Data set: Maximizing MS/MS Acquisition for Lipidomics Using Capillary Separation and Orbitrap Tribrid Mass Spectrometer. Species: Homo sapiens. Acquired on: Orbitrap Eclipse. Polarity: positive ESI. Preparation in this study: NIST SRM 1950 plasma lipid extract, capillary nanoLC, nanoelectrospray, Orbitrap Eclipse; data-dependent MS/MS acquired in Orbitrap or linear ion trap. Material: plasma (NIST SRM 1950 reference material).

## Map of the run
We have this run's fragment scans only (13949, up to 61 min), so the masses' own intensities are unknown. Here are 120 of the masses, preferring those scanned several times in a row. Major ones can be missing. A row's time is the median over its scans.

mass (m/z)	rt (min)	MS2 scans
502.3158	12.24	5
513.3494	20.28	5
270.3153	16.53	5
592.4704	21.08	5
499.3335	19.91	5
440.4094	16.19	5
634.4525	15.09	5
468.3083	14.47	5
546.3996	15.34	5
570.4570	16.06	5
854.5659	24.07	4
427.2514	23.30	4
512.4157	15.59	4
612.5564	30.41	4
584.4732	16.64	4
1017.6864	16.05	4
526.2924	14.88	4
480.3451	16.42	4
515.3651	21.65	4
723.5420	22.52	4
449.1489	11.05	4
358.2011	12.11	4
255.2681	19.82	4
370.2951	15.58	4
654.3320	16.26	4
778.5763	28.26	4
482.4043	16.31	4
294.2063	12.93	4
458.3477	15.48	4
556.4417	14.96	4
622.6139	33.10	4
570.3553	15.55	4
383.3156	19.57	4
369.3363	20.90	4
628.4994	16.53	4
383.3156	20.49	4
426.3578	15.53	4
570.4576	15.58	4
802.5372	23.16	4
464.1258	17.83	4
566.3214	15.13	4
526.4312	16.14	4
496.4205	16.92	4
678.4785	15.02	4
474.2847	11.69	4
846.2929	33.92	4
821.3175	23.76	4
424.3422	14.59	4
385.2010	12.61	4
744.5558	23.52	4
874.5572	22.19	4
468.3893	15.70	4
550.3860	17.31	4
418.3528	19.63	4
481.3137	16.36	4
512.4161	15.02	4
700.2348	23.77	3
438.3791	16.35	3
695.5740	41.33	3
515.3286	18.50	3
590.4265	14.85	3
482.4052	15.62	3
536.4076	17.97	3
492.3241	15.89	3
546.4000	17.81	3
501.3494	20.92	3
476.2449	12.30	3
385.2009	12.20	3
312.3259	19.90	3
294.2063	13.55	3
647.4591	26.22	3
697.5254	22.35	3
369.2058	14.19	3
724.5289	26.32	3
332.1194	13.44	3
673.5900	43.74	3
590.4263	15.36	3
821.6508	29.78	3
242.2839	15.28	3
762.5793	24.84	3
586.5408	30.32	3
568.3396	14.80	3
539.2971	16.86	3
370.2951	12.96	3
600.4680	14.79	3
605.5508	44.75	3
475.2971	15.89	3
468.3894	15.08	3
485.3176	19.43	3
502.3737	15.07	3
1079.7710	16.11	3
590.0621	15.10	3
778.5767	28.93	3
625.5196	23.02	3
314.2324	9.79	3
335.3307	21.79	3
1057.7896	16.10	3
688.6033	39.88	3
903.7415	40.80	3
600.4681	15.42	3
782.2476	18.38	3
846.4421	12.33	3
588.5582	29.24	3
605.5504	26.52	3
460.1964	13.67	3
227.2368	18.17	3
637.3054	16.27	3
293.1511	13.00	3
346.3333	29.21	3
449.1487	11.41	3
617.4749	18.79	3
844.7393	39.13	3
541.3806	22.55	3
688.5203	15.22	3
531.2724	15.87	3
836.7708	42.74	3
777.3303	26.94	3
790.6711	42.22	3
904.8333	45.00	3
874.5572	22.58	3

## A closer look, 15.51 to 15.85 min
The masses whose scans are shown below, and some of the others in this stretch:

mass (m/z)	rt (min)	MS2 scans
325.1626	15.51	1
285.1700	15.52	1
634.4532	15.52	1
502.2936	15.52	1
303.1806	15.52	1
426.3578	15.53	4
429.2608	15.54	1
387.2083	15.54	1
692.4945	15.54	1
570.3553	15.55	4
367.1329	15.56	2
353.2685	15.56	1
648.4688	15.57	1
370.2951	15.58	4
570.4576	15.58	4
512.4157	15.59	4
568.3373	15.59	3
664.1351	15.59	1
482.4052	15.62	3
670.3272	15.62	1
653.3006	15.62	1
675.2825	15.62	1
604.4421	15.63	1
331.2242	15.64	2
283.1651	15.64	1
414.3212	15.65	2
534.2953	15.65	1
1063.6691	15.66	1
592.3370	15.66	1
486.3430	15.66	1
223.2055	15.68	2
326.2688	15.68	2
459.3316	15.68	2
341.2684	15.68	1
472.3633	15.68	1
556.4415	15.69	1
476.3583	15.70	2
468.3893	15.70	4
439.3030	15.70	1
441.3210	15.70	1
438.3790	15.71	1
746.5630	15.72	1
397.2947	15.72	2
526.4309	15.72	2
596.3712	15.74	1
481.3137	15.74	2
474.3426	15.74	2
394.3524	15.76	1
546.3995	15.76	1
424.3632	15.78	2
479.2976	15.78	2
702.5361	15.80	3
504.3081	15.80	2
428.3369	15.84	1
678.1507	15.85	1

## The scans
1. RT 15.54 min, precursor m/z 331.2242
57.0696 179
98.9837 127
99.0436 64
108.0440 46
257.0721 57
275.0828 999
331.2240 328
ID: Composition C19H32NaO3+; not identified further. This ion alone may not settle the call. Some main peaks are unassigned, so the spectrum may be mixed.

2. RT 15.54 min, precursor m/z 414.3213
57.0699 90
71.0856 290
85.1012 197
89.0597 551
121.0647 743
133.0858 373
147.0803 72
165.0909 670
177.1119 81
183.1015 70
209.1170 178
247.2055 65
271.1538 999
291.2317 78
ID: Likely formula C23H40O5 ([M+NH4]+, ion C23H44NO5+).
Fragment ions: 271.1538 C14H23O5+ | 209.1170 C12H17O3+ | 183.1015 C10H15O3+ | 165.0909 C10H13O2+ | 147.0803 C10H11O+ | 121.0647 C8H9O+ | 85.1012 C6H13+ | 71.0856 C5H11+ | 57.0699 C4H9+

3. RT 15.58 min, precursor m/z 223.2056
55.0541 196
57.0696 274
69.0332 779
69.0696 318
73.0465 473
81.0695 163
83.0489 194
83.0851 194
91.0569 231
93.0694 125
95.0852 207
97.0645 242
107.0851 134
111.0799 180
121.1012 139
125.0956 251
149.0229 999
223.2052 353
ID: Likely formula C15H26O ([M+H]+, ion C15H27O+).
Fragment ions: 223.2052 precursor | 125.0956 C8H13O+ (loss of C7H14) | 121.1012 C9H13+ | 111.0799 C7H11O+ | 107.0851 C8H11+ | 97.0645 C6H9O+ | 95.0852 C7H11+ | 93.0694 C7H9+ | 83.0851 C6H11+ | 83.0489 C5H7O+ | 81.0695 C6H9+ | 69.0696 C5H9+ | 69.0332 C4H5O+ | 57.0696 C4H9+ | 55.0541 C4H7+

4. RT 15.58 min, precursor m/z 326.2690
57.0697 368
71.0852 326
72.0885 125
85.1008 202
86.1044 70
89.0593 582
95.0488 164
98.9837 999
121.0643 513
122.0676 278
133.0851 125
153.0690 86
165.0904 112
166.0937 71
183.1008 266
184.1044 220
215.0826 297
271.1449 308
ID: Likely formula C19H32O3 ([M+NH4]+, ion C19H36NO3+).
Fragment ions: 183.1008 C10H15O3+ | 165.0904 C10H13O2+ | 121.0643 C8H9O+ | 95.0488 C6H7O+ | 85.1008 C6H13+ | 71.0852 C5H11+ | 57.0697 C4H9+

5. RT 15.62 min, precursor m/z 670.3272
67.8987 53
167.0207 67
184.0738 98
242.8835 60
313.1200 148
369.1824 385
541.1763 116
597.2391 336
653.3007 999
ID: Likely formula C33H50O9P2 ([M+NH4]+, ion C33H54NO9P2+).
Fragment ions: 653.3007 C33H51O9P2+ (loss of NH3) | 369.1824 C19H30O5P+ | 313.1200 C15H22O5P+

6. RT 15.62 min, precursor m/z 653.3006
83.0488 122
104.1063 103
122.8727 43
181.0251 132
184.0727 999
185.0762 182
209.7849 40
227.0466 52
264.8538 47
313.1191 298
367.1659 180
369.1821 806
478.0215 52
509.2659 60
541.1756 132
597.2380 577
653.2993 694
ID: Elutes with scan 5, and together they fit one molecule, C33H50O9P2, as [M+NH4]+ there and [M+H]+ here. From this scan alone: By mass alone: 104.1063 C5H14NO+, 83.0488 C5H7O+. No formula scored well. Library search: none.

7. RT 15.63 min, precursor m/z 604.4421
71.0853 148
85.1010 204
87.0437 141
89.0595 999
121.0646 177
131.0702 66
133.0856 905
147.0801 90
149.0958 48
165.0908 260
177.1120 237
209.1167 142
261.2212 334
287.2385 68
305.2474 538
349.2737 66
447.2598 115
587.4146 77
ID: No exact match. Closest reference: Nonoxynol-9, CCCCCCCCCc1ccc(OCCOCCOCCOCCOCCOCCOCCOCCOCCO)cc1 ([M+NH4]+ 634.4525), shifted by -30.0106 (-CH2O). (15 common, 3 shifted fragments) Formula C32H58O9, [M+NH4]+. The link is tentative.
Fragment ions: 587.4146 C32H59O9+ (loss of NH3) | 305.2474 C20H33O2+ | 261.2212 C18H29O+ | 209.1167 C12H17O3+ | 165.0908 C10H13O2+ | 149.0958 C10H13O+ | 147.0801 C10H11O+ | 131.0702 C6H11O3+ | 121.0646 C8H9O+ | 87.0437 C4H7O2+ | 85.1010 C6H13+ | 71.0853 C5H11+

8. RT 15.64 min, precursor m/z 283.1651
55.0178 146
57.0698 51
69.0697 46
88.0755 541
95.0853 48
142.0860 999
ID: Best ion formula, uncertain: C14H23N2O4+.
Fragment ions: 142.0860 C7H12NO2+ | 95.0853 C7H11+ | 88.0755 C4H10NO+ | 69.0697 C5H9+ | 57.0698 C4H9+ | 55.0178 C3H3O+

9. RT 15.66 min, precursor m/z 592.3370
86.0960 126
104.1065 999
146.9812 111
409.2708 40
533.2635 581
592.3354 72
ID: A weak lead: LPC 22:5, C30H52NO7P, [M+Na]+.
Fragment ions: 592.3354 precursor | 533.2635 C27H43NaO7P+ (loss of C3H9N) | 146.9812 C2H5NaO4P+ | 104.1065 C5H14NO+ | 86.0960 C5H12N+

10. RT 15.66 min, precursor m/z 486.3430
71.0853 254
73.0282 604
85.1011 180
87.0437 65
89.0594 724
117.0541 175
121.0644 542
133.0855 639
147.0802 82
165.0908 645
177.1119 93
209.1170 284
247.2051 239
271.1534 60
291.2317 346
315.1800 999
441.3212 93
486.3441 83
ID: Likely formula C26H44O7 ([M+NH4]+, ion C26H48NO7+).
Fragment ions: 486.3441 precursor | 441.3212 C25H45O6+ (loss of CH3NO) | 315.1800 C16H27O6+ | 291.2317 C19H31O2+ | 271.1534 C14H23O5+ | 247.2051 C17H27O+ | 209.1170 C12H17O3+ | 165.0908 C10H13O2+ | 147.0802 C10H11O+ | 121.0644 C8H9O+ | 117.0541 C5H9O3+ | 87.0437 C4H7O2+ | 85.1011 C6H13+ | 73.0282 C3H5O2+ | 71.0853 C5H11+
Ranked candidates for C26H44O7 [M+NH4]+: 13% CCCCCCCCCc1ccc(OCCOCCOCCOCCOCCC(=O)O)cc1 | 87% something else

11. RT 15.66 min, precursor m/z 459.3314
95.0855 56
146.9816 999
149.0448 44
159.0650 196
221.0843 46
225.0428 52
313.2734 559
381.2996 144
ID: Best ion formula, uncertain: C25H47O7+. This ion alone may not settle the call.

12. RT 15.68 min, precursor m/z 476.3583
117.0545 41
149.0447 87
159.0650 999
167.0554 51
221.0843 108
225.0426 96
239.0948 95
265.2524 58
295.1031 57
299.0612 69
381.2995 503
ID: Reads as siloxane background ion.

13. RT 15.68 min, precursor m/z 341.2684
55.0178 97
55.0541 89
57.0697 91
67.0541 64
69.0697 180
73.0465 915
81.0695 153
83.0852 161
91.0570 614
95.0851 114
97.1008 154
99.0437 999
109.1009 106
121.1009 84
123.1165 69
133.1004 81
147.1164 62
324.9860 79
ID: Likely formula C20H36O4 ([M+H]+, ion C20H37O4+).
Fragment ions: 147.1164 C11H15+ | 133.1004 C10H13+ | 123.1165 C9H15+ | 121.1009 C9H13+ | 109.1009 C8H13+ | 99.0437 C5H7O2+ | 97.1008 C7H13+ | 95.0851 C7H11+ | 83.0852 C6H11+ | 81.0695 C6H9+ | 69.0697 C5H9+ | 67.0541 C5H7+ | 57.0697 C4H9+ | 55.0541 C4H7+ | 55.0178 C3H3O+

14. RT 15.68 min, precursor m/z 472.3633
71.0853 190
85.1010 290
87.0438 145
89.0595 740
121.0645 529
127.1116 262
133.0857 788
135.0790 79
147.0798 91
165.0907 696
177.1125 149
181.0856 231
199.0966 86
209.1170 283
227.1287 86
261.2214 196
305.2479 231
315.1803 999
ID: Likely formula C26H46O6 ([M+NH4]+, ion C26H50NO6+). Likely class: Benzene and substituted derivatives.
Fragment ions: 315.1803 C16H27O6+ | 209.1170 C12H17O3+ | 199.0966 C10H15O4+ | 181.0856 C10H13O3+ | 165.0907 C10H13O2+ | 147.0798 C10H11O+ | 127.1116 C8H15O+ | 121.0645 C8H9O+ | 87.0438 C4H7O2+ | 85.1010 C6H13+ | 71.0853 C5H11+
Ranked candidates for C26H46O6 [M+NH4]+: 7% CCCCCCCC(C)(C)c1ccc(OCCOCCOCCOCCOCCO)cc1 (in silico) | 6% CCCCCCCCCCc1ccc(OCCOCCOCCOCCOCCO)cc1 (in silico) | 87% something else

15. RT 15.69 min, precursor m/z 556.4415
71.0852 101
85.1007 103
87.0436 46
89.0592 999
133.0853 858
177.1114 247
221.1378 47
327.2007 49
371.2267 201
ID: [M+NH4]+ of C28H58O9; a weak lead is Octaethylene glycol monododecyl ether, CCCCCCCCCCCCOCCOCCOCCOCCOCCOCCOCCOCCO or something close to it. Likely class: Organooxygen compounds.
Fragment ions: 371.2267 C16H35O9+ | 327.2007 C14H31O8+ | 221.1378 C10H21O5+ | 177.1114 C8H17O4+ | 133.0853 C6H13O3+ | 89.0592 C4H9O2+ | 87.0436 C4H7O2+ | 85.1007 C6H13+ | 71.0852 C5H11+
Ranked candidates for C28H58O9 [M+NH4]+: 43% Octaethylene glycol monododecyl ether, CCCCCCCCCCCCOCCOCCOCCOCCOCCOCCOCCOCCO | 57% something else

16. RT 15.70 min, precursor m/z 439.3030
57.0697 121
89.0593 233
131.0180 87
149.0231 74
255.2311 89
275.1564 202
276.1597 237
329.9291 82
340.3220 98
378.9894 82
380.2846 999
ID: Composition C23H44NaO6+; not identified further. This scan alone may not settle the call. Some main peaks are unassigned, so the spectrum may be mixed.

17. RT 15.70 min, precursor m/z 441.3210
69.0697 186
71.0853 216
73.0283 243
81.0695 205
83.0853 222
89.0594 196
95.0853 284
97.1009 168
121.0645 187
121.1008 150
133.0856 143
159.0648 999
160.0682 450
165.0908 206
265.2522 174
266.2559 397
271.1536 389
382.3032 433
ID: Likely formula C25H44O6 ([M+H]+, ion C25H45O6+). Likely class: Glycerolipids.
Fragment ions: 271.1536 C14H23O5+ | 265.2522 C18H33O+ | 165.0908 C10H13O2+ | 159.0648 C7H11O4+ | 121.1008 C9H13+ | 121.0645 C8H9O+ | 97.1009 C7H13+ | 95.0853 C7H11+ | 83.0853 C6H11+ | 81.0695 C6H9+ | 73.0283 C3H5O2+ | 71.0853 C5H11+ | 69.0697 C5H9+

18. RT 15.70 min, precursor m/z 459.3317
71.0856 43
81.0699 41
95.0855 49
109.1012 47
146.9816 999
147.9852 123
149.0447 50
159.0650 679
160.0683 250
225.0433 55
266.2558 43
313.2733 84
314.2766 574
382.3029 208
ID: Best ion formula, uncertain: C25H47O7+. This ion alone may not settle the call. Some main peaks are unassigned, so the spectrum may be mixed.

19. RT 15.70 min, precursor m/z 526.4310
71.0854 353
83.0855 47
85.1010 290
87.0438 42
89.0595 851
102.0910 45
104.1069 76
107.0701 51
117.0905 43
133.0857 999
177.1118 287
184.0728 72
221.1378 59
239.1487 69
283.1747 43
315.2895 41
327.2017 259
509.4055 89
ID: Likely formula C27H56O8 ([M+NH4]+, ion C27H60NO8+). Likely class: Organooxygen compounds.
Fragment ions: 283.1747 C12H27O7+ | 239.1487 C10H23O6+ | 117.0905 C6H13O2+ | 107.0701 C4H11O3+ | 87.0438 C4H7O2+ | 85.1010 C6H13+ | 83.0855 C6H11+ | 71.0854 C5H11+
Ranked candidates for C27H56O8 [M+NH4]+: 19% CCCCCCCCCCCCCOCCOCCOCCOCCOCCOCCOCCO | 10% CCCCCCCCCCCC(C)OCCOCCOCCOCCOCCOCCOCCO (in silico) | 71% something else

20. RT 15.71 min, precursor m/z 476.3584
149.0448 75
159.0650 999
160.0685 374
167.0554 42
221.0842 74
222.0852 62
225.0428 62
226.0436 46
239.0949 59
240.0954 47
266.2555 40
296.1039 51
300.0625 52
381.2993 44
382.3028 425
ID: Reads as siloxane background ion. This scan alone may not settle the call.

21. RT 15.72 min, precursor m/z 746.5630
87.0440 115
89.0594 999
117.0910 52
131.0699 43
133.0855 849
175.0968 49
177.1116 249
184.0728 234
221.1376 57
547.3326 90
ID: Best ion formula, uncertain: C37H80NO13+. Likely class: Organooxygen compounds.
Fragment ions: 547.3326 C24H51O13+ | 221.1376 C10H21O5+ | 177.1116 C8H17O4+ | 175.0968 C8H15O4+ | 133.0855 C6H13O3+ | 131.0699 C6H11O3+ | 117.0910 C6H13O2+ | 89.0594 C4H9O2+ | 87.0440 C4H7O2+
Ranked candidates for C37H76O13 [M+NH4]+: 16% CCCCCCCCCCCCCOCCOCCOCCOCCOCCOCCOCCOCCOCCOCCOCCOCCO | 6% CCCCCCCCCCCC(C)OCCOCCOCCOCCOCCOCCOCCOCCOCCOCCOCCOCCO (in silico) | 78% something else

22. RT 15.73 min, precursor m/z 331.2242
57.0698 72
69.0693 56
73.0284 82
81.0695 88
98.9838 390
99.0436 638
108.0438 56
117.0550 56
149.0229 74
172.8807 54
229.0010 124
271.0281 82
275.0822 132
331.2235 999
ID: Appears at about the same time as scan 4, and the two masses fit one molecule, C19H32O3, as [M+NH4]+ there and [M+Na]+ here. The ion is then C19H32NaO3+.
Fragment ions: 331.2235 precursor | 117.0550 C5H9O3+ | 99.0436 C5H7O2+ | 81.0695 C6H9+ | 73.0284 C3H5O2+ | 69.0693 C5H9+ | 57.0698 C4H9+

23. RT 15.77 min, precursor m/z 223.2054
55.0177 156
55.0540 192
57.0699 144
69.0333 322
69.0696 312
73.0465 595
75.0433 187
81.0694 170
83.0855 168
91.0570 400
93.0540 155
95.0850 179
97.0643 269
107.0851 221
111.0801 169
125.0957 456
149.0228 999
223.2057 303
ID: Likely formula C15H26O ([M+H]+, ion C15H27O+).
Fragment ions: 223.2057 precursor | 125.0957 C8H13O+ (loss of C7H14) | 111.0801 C7H11O+ | 107.0851 C8H11+ | 97.0643 C6H9O+ | 95.0850 C7H11+ | 83.0855 C6H11+ | 81.0694 C6H9+ | 69.0696 C5H9+ | 69.0333 C4H5O+ | 57.0699 C4H9+ | 55.0540 C4H7+ | 55.0177 C3H3O+

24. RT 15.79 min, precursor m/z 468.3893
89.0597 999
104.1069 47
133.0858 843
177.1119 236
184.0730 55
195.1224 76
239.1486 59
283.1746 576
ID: Likely formula C24H50O7 ([M+NH4]+, ion C24H54NO7+). Likely class: Organooxygen compounds.
Fragment ions: 283.1746 C12H27O7+ | 239.1486 C10H23O6+ | 195.1224 C8H19O5+
Ranked candidates for C24H50O7 [M+NH4]+: 38% Hexaethylene glycol monododecyl ether, CCCCCCCCCCCCOCCOCCOCCOCCOCCOCCO | 5% CCCCCCCCCCC(C)OCCOCCOCCOCCOCCOCCO (in silico) | 57% something else

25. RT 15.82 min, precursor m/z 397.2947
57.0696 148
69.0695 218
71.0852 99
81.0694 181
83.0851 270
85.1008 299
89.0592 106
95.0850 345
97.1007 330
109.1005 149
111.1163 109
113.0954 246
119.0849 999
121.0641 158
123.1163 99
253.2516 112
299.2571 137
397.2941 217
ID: Best ion formula, uncertain: C23H41O5+.
Fragment ions: 397.2941 precursor | 299.2571 C18H35O3+ (loss of C5H6O2) | 253.2516 C17H33O+ | 123.1163 C9H15+ | 121.0641 C8H9O+ | 119.0849 C9H11+ | 113.0954 C7H13O+ | 111.1163 C8H15+ | 109.1005 C8H13+ | 97.1007 C7H13+ | 95.0850 C7H11+ | 85.1008 C6H13+ | 83.0851 C6H11+ | 81.0694 C6H9+ | 71.0852 C5H11+ | 69.0695 C5H9+ | 57.0696 C4H9+
Ranked candidates for C23H40O5 [M+H]+: 7% Radiclonic acid, CCC(C)CC(C)CC(CO)CC(C)C=C(C)C=C(CC(C)C(=O)O)C(=O)O | 93% something else

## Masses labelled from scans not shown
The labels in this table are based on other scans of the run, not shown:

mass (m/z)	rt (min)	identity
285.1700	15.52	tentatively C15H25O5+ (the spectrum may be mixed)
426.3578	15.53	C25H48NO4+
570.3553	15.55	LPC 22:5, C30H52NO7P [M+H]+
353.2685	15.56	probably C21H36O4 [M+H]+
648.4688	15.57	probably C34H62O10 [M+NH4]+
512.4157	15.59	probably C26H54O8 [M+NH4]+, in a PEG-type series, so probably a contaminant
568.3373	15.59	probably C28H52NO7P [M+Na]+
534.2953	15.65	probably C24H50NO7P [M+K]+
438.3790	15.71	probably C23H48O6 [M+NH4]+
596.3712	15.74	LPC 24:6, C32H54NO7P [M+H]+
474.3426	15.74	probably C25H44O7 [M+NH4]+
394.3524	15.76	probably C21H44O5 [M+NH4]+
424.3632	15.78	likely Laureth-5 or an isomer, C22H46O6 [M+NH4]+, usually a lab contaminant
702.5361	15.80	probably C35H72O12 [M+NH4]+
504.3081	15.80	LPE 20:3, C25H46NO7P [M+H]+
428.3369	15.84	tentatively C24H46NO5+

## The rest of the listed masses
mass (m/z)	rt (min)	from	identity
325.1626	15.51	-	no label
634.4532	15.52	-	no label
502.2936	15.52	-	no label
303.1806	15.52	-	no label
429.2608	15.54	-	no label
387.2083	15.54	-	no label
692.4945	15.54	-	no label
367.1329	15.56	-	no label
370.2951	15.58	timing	probably [M+NH4]+ of the molecule that gives 353.2685 (C21H36O4)
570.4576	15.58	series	likely a PEG-type polymer or detergent, one of a series 44.026 Da apart in neutral mass
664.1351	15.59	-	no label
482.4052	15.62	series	likely a PEG-type polymer or detergent, one of a series 44.026 Da apart in neutral mass
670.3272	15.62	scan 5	probably C33H50O9P2 [M+NH4]+
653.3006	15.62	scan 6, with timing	probably [M+H]+ of the molecule that gives 670.3272 (C33H50O9P2)
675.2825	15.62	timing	probably [M+Na]+ of the molecule that gives 670.3272 (C33H50O9P2)
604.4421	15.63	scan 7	probably C32H58O9 [M+NH4]+
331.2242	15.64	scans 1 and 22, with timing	probably [M+Na]+ of the molecule that gives 326.2688 (C19H32O3), in a PEG-type series, so probably a contaminant
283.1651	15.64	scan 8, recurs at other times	tentatively C14H23N2O4+ (perhaps background, or a peak's tail)
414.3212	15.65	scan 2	probably C23H40O5 [M+NH4]+, in a PEG-type series, so probably a contaminant
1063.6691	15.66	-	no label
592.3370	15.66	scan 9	tentatively LPC 22:5, C30H52NO7P [M+Na]+
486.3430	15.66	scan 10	probably C26H44O7 [M+NH4]+
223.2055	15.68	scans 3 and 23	probably C15H26O [M+H]+
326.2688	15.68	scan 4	probably C19H32O3 [M+NH4]+, in a PEG-type series, so probably a contaminant
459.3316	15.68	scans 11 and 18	tentatively C25H47O7+
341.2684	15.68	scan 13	probably C20H36O4 [M+H]+
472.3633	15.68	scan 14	probably C26H46O6 [M+NH4]+
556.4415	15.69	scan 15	tentatively Octaethylene glycol monododecyl ether or an isomer, C28H58O9 [M+NH4]+, usually a lab contaminant
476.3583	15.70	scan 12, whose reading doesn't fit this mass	no label
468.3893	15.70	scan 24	probably C24H50O7 [M+NH4]+, in a PEG-type series, so probably a contaminant
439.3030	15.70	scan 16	probably C23H44NaO6+ (the spectrum may be mixed)
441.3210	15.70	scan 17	probably C25H44O6 [M+H]+
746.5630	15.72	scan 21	tentatively C37H80NO13+
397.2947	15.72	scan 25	tentatively C23H41O5+
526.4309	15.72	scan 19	probably C27H56O8 [M+NH4]+, in a PEG-type series, so probably a contaminant
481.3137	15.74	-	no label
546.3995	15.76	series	likely a PEG-type polymer or detergent, one of a series 44.026 Da apart in neutral mass
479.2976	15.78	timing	probably [M+Na]+ of the molecule that gives 474.3426 (C25H44O7)
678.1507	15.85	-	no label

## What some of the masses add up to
- At 15.56 min, 2 masses probably come from one molecule, C21H36O4: 353.2685 [M+H]+ and 370.2951 [M+NH4]+.
- At 15.62 min, 3 masses probably come from one molecule, C33H50O9P2: 670.3272 [M+NH4]+, 653.3006 [M+H]+ and 675.2825 [M+Na]+.
- At 15.68 min, 2 masses probably come from one molecule, C19H32O3, in a PEG-type series, so probably a contaminant: 326.2688 [M+NH4]+ and 331.2242 [M+Na]+.
- At 15.74 min, 2 masses probably come from one molecule, C25H44O7: 474.3426 [M+NH4]+ and 479.2976 [M+Na]+.